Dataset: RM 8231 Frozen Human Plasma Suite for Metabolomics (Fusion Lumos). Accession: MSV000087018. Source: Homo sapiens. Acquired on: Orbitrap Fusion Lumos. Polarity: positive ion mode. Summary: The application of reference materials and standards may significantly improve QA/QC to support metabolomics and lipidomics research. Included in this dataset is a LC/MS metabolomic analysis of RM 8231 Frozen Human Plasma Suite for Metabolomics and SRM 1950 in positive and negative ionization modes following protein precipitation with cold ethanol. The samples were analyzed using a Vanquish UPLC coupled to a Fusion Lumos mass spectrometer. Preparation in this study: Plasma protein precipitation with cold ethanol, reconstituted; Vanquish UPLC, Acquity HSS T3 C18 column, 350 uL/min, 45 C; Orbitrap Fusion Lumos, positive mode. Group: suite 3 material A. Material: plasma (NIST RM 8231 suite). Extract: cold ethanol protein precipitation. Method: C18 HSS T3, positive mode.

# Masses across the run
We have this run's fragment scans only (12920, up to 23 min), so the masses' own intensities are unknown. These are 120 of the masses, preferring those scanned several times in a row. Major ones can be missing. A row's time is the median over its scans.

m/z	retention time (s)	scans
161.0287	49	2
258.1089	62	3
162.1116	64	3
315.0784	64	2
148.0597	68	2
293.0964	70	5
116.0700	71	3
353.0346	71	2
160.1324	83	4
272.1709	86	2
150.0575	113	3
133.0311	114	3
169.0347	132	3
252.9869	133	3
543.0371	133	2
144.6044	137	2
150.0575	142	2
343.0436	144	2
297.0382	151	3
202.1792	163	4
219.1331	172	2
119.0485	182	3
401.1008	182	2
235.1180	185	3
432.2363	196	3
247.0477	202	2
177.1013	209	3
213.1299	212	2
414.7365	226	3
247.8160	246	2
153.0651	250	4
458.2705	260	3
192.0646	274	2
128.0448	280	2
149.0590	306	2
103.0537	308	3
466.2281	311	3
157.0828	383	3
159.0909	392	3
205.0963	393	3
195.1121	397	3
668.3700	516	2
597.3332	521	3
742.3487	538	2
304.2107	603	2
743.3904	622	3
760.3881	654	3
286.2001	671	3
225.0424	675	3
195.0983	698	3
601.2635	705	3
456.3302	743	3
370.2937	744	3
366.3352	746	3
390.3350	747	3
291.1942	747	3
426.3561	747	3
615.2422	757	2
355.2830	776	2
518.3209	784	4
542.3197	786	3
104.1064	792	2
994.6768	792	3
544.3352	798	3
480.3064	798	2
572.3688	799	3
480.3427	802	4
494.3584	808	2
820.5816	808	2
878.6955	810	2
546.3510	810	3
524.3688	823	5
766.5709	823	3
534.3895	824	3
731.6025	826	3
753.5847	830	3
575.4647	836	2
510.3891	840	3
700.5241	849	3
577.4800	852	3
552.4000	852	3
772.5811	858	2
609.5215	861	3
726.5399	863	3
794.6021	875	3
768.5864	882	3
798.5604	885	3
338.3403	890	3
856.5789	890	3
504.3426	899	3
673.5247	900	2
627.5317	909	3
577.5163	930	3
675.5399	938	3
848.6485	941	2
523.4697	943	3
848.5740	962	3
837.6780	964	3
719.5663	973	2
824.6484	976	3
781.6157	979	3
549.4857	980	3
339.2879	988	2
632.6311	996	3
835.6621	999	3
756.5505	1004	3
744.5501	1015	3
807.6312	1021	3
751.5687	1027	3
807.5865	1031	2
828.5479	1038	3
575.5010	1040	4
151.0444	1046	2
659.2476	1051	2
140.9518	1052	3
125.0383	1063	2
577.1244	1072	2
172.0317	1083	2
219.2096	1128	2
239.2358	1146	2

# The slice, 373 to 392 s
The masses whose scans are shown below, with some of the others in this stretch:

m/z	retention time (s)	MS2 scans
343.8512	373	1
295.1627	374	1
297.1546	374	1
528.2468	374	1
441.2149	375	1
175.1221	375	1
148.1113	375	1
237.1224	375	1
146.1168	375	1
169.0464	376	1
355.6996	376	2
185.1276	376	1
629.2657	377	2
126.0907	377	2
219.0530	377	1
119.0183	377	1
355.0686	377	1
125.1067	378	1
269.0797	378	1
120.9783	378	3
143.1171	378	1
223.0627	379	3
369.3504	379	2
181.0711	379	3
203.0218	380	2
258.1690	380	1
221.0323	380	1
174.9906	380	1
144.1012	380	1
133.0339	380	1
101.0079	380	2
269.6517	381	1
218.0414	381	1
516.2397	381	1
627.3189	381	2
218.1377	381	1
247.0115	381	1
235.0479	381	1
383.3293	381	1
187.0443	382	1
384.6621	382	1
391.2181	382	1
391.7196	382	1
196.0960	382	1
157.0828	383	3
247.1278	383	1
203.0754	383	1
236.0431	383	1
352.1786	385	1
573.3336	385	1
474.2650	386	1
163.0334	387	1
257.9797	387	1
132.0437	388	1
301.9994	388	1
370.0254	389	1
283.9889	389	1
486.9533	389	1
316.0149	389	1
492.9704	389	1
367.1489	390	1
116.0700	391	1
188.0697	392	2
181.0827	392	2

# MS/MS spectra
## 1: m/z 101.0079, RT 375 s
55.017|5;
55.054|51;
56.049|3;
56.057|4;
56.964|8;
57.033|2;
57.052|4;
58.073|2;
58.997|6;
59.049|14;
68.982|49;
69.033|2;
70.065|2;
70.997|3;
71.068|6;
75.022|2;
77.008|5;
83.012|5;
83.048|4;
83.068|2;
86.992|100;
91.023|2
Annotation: Likely magnesium adduct ion: MgC2H5O3+.

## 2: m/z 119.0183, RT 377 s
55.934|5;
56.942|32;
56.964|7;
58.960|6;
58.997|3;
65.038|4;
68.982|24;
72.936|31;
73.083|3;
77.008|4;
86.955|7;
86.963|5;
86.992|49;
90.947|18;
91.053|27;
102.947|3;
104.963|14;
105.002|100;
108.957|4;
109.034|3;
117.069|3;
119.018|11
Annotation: Likely inorganic or metal-containing ion.

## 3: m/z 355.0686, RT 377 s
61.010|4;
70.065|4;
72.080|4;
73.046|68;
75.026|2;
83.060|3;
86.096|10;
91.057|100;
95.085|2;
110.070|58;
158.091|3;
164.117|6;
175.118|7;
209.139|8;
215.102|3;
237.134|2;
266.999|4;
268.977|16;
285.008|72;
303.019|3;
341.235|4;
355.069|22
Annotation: Likely siloxane background ion.

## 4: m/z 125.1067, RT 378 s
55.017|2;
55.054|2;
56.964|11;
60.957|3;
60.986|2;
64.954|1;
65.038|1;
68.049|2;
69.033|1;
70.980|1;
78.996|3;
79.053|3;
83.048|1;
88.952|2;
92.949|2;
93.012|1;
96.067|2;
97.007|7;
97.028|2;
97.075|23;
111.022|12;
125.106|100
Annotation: Best ion formula, uncertain: C7H13N2+. May be an in-source fragment.

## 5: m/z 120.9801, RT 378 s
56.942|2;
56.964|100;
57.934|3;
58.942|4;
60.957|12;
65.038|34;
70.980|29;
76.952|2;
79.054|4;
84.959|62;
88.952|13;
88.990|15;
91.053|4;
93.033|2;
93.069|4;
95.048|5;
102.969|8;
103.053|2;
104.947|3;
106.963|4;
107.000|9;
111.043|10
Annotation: Likely calcium adduct ion: CaCH5O4+.

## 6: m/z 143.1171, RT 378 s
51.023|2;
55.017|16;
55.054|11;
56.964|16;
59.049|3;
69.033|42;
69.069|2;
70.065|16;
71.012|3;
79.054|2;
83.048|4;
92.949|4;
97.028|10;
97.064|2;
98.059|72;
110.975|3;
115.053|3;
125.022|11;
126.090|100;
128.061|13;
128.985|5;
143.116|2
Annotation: Ion formula C7H15N2O+; adduct and structure open.
Peak assignments:
  55.017 C3H3O+
  55.054 C4H7+
  69.033 C4H5O+
  70.065 C4H8N+
  83.048 C5H7O+
  98.059 C5H8NO+
  126.090 C7H12NO+
  143.116 C7H15N2O+ (precursor)

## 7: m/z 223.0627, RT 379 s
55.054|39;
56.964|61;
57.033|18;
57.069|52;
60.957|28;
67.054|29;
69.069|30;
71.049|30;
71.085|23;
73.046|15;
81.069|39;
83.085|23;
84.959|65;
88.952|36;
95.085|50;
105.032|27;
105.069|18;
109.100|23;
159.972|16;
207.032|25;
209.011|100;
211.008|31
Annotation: By mass alone: 105.069 C8H9+, 95.085 C7H11+, 83.085 C6H11+, 81.069 C6H9+, 71.085 C5H11+, 71.049 C4H7O+, 69.069 C5H9+, 67.054 C5H7+, 57.069 C4H9+, 57.033 C3H5O+, 55.054 C4H7+. No formula scored well. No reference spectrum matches.

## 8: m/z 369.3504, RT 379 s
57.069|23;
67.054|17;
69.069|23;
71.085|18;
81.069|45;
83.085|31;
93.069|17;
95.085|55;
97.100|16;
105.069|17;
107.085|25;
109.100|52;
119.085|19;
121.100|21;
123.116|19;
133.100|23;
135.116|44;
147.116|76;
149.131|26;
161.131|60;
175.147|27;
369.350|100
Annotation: Ion formula C27H45+; adduct and structure open. Likely class: Steroids and steroid derivatives.
Peak assignments:
  57.069 C4H9+
  67.054 C5H7+
  69.069 C5H9+
  71.085 C5H11+
  81.069 C6H9+
  83.085 C6H11+
  93.069 C7H9+
  95.085 C7H11+
  97.100 C7H13+
  105.069 C8H9+
  107.085 C8H11+
  109.100 C8H13+
  119.085 C9H11+
  121.100 C9H13+
  123.116 C9H15+
  133.100 C10H13+
  135.116 C10H15+
  147.116 C11H15+
  149.131 C11H17+
  161.131 C12H17+
  175.147 C13H19+
  369.350 C27H45+ (precursor)

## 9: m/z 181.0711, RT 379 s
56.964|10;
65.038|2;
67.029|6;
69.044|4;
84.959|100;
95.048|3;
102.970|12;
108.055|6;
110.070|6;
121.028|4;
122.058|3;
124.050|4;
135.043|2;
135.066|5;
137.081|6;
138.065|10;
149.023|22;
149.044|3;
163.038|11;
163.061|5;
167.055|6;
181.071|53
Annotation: Ion formula C7H9N4O2+; adduct and structure open. A better scan would help confirm this. Much of the strong signal is not assigned to this ion.

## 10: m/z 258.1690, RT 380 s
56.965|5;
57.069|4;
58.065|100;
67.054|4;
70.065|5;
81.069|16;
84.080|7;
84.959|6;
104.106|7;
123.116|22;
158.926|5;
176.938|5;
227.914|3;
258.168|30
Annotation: C13H24NO4+; most likely C13H23NO4 as [M+H]+. No structure assigned.
Peak assignments:
  58.065 C3H8N+
  67.054 C5H7+
  70.065 C4H8N+
  81.069 C6H9+
  84.080 C5H10N+
  104.106 C5H14NO+
  123.116 C9H15+
  258.168 C13H24NO4+ (precursor)
Possible structures for C13H23NO4 [M+H]+ (probability):
  4-oxo-4-(2,2,6,6-tetramethylpiperidin-4-yl)oxybutanoic acid, CC1(C)CC(OC(=O)CCC(=O)O)CC(C)(C)N1 0.39
  COC(=O)CC(=O)OC1CC(C)(C)NC(C)(C)C1 0.07
  something else 0.54

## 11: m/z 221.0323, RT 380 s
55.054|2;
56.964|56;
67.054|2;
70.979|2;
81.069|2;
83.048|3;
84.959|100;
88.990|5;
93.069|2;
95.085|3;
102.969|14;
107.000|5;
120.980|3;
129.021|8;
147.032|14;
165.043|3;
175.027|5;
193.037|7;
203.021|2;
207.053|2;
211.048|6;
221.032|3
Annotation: Likely calcium adduct ion: CaC6H13O6+.

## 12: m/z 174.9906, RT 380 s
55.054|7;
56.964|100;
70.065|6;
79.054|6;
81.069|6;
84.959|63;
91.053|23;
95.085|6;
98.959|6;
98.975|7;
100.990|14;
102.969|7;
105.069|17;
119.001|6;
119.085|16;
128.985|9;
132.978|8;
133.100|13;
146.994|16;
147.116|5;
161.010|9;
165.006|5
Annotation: Precursor loses CO to 146.994, C2H2O3 to 100.990. No formula scored well. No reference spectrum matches.

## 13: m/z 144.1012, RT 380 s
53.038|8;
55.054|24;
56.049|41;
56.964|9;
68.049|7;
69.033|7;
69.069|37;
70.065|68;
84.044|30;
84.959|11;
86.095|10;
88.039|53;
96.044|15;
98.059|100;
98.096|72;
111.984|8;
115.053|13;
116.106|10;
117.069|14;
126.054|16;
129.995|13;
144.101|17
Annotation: Ion formula C7H14NO2+; adduct and structure open.
Peak assignments:
  53.038 C4H5+
  55.054 C4H7+
  56.049 C3H6N+
  68.049 C4H6N+
  69.033 C4H5O+
  69.069 C5H9+
  70.065 C4H8N+
  84.044 C4H6NO+
  86.095 C5H12N+
  88.039 C3H6NO2+
  96.044 C5H6NO+
  98.059 C5H8NO+
  98.096 C6H12N+
  116.106 C6H14NO+
  144.101 C7H14NO2+ (precursor)

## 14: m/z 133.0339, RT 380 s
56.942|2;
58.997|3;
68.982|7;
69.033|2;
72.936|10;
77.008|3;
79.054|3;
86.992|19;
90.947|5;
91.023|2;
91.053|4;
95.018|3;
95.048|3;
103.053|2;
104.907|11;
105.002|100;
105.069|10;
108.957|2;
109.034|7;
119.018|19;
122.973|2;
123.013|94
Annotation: Likely magnesium adduct ion: MgC3H9O4+.

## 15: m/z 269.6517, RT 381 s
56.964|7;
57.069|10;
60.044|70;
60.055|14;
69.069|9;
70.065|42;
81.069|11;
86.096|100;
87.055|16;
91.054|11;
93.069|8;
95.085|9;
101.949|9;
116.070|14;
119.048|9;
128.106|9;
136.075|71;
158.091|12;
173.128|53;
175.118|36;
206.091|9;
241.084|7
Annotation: By mass alone: 69.069 C5H9+, 60.044 C2H6NO+, 57.069 C4H9+. No formula scored well. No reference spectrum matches.

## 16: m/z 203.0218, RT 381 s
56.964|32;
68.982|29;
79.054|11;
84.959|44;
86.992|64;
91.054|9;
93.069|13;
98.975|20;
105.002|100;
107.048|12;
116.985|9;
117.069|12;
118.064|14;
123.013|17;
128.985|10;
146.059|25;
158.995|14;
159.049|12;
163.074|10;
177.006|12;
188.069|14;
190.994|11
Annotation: Likely calcium adduct ion: CaC6H11O5+. A better scan would help confirm this.

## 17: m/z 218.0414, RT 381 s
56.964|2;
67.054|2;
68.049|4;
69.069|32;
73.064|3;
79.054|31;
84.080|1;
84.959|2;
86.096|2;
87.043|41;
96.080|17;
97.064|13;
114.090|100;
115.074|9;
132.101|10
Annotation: Best ion formula, uncertain: C9H9NNaO4+. Another ion of the same compound would help confirm this.

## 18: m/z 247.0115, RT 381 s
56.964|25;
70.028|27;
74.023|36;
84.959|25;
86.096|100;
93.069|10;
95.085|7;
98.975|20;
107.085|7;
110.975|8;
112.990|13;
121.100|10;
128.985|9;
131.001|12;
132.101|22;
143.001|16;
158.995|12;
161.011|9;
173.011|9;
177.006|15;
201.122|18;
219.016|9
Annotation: Likely calcium adduct ion: CaC7H11O7+.

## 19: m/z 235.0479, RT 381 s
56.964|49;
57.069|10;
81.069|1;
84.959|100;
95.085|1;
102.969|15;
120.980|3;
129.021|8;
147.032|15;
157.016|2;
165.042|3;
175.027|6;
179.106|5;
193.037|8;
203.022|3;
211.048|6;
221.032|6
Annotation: Likely calcium adduct ion: CaC7H15O6+.

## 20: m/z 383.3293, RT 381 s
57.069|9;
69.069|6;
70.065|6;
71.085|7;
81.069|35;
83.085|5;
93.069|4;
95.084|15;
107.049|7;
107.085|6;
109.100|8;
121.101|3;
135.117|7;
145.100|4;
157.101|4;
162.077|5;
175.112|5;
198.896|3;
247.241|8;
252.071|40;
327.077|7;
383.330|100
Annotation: By mass alone: 145.100 C11H13+, 121.101 C9H13+, 109.100 C8H13+, 107.085 C8H11+, 107.049 C7H7O+, 95.084 C7H11+, 93.069 C7H9+, 83.085 C6H11+, 81.069 C6H9+, 71.085 C5H11+, 70.065 C4H8N+, 69.069 C5H9+, 57.069 C4H9+. No formula scored well. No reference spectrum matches.

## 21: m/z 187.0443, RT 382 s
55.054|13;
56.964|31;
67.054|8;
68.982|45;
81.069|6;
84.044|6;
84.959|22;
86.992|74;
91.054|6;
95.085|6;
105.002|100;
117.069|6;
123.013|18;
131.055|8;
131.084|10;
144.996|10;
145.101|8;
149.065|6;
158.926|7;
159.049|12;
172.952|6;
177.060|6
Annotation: Precursor loses CO to 159.049, C3H6 to 144.996. No formula scored well. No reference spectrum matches.

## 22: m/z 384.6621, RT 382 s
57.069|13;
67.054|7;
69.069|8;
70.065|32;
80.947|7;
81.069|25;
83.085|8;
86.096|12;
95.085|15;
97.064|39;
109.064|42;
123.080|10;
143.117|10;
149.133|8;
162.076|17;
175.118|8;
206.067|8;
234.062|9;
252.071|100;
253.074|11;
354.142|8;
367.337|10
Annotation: By mass alone: 162.076 C7H8N5+, 143.117 C7H15N2O+, 123.080 C8H11O+, 109.064 C7H9O+, 97.064 C6H9O+, 95.085 C7H11+, 86.096 C5H12N+, 83.085 C6H11+, 81.069 C6H9+, 70.065 C4H8N+, 69.069 C5H9+, 67.054 C5H7+, 57.069 C4H9+. Often a marker: 70.065 (proline immonium); isomers are possible. No formula scored well. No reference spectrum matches.

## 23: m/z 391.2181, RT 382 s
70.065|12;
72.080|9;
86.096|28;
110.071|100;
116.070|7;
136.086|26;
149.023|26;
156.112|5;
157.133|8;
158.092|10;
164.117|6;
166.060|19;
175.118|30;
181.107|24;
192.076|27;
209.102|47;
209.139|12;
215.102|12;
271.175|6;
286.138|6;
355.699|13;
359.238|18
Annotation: By mass alone: 164.117 C9H14N3+, 158.092 C6H12N3O2+, 157.133 C8H17N2O+, 156.112 C7H14N3O+, 136.086 C7H10N3+, 116.070 C5H10NO2+, 110.071 C5H8N3+, 86.096 C5H12N+, 72.080 C4H10N+, 70.065 C4H8N+. Often a marker: 110.071 (histidine immonium), 86.096 (leucine or isoleucine immonium); isomers are possible. No formula scored well. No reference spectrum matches.

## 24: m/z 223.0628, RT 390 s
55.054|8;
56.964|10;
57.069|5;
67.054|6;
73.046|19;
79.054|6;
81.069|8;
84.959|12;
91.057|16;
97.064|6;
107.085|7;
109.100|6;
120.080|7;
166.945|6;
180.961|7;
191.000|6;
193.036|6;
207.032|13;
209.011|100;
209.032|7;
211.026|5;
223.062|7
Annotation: By mass alone: 120.080 C8H10N+, 107.085 C8H11+, 97.064 C6H9O+, 81.069 C6H9+, 79.054 C6H7+, 67.054 C5H7+, 55.054 C4H7+. No formula scored well. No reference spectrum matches.

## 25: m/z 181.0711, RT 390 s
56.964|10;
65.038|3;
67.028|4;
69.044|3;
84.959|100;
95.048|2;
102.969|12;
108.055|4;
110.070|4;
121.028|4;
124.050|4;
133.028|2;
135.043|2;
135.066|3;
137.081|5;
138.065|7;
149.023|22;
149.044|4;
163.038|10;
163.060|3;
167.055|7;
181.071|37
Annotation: Ion formula C7H9N4O2+; adduct and structure open. A better scan would help confirm this. Much of the strong signal is not assigned to this ion.

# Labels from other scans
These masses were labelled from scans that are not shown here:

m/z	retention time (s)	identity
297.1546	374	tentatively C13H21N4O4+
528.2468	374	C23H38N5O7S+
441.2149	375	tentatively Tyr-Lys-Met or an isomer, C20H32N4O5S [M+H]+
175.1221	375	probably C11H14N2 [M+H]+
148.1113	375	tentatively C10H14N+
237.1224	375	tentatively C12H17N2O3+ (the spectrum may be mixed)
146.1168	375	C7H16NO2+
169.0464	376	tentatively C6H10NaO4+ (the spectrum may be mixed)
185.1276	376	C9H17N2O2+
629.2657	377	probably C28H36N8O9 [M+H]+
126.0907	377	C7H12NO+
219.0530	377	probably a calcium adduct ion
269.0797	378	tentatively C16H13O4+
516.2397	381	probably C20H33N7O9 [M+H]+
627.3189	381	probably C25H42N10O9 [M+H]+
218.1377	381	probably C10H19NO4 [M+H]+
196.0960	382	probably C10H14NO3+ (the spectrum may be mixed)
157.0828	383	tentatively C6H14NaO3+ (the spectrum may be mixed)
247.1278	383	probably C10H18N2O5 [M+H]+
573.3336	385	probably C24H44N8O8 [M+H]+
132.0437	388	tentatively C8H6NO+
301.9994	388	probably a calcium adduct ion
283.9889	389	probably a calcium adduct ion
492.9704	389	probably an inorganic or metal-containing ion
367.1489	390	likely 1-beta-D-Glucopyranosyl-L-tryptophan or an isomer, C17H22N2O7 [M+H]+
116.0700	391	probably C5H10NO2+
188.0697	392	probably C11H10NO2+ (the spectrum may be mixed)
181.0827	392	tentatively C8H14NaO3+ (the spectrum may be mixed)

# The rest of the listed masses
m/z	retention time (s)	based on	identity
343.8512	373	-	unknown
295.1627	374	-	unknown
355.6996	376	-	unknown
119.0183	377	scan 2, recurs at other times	probably an inorganic or metal-containing ion (perhaps background, or a peak's tail)
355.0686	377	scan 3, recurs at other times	probably a siloxane background ion (perhaps background, or a peak's tail)
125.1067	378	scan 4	tentatively C7H13N2+
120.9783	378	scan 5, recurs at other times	probably a calcium adduct ion (perhaps background, or a peak's tail)
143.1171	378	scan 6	C7H15N2O+
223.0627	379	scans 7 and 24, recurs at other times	unknown (perhaps background, or a peak's tail)
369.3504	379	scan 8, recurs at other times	C27H45+ (perhaps background, or a peak's tail)
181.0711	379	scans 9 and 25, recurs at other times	probably C7H9N4O2+ (the spectrum may be mixed) (perhaps background, or a peak's tail)
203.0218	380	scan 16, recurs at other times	probably a calcium adduct ion (perhaps background, or a peak's tail)
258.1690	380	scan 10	probably C13H23NO4 [M+H]+
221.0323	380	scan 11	probably a calcium adduct ion
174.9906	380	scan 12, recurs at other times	unknown (perhaps background, or a peak's tail)
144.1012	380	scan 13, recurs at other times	C7H14NO2+ (perhaps background, or a peak's tail)
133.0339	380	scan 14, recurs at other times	probably a magnesium adduct ion (perhaps background, or a peak's tail)
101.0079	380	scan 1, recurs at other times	probably a magnesium adduct ion (perhaps background, or a peak's tail)
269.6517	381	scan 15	unknown
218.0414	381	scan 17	tentatively C9H9NNaO4+
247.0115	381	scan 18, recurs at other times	probably a calcium adduct ion (perhaps background, or a peak's tail)
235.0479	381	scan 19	probably a calcium adduct ion
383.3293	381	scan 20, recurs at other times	unknown (perhaps background, or a peak's tail)
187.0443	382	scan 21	unknown
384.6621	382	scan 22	unknown
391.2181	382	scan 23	unknown
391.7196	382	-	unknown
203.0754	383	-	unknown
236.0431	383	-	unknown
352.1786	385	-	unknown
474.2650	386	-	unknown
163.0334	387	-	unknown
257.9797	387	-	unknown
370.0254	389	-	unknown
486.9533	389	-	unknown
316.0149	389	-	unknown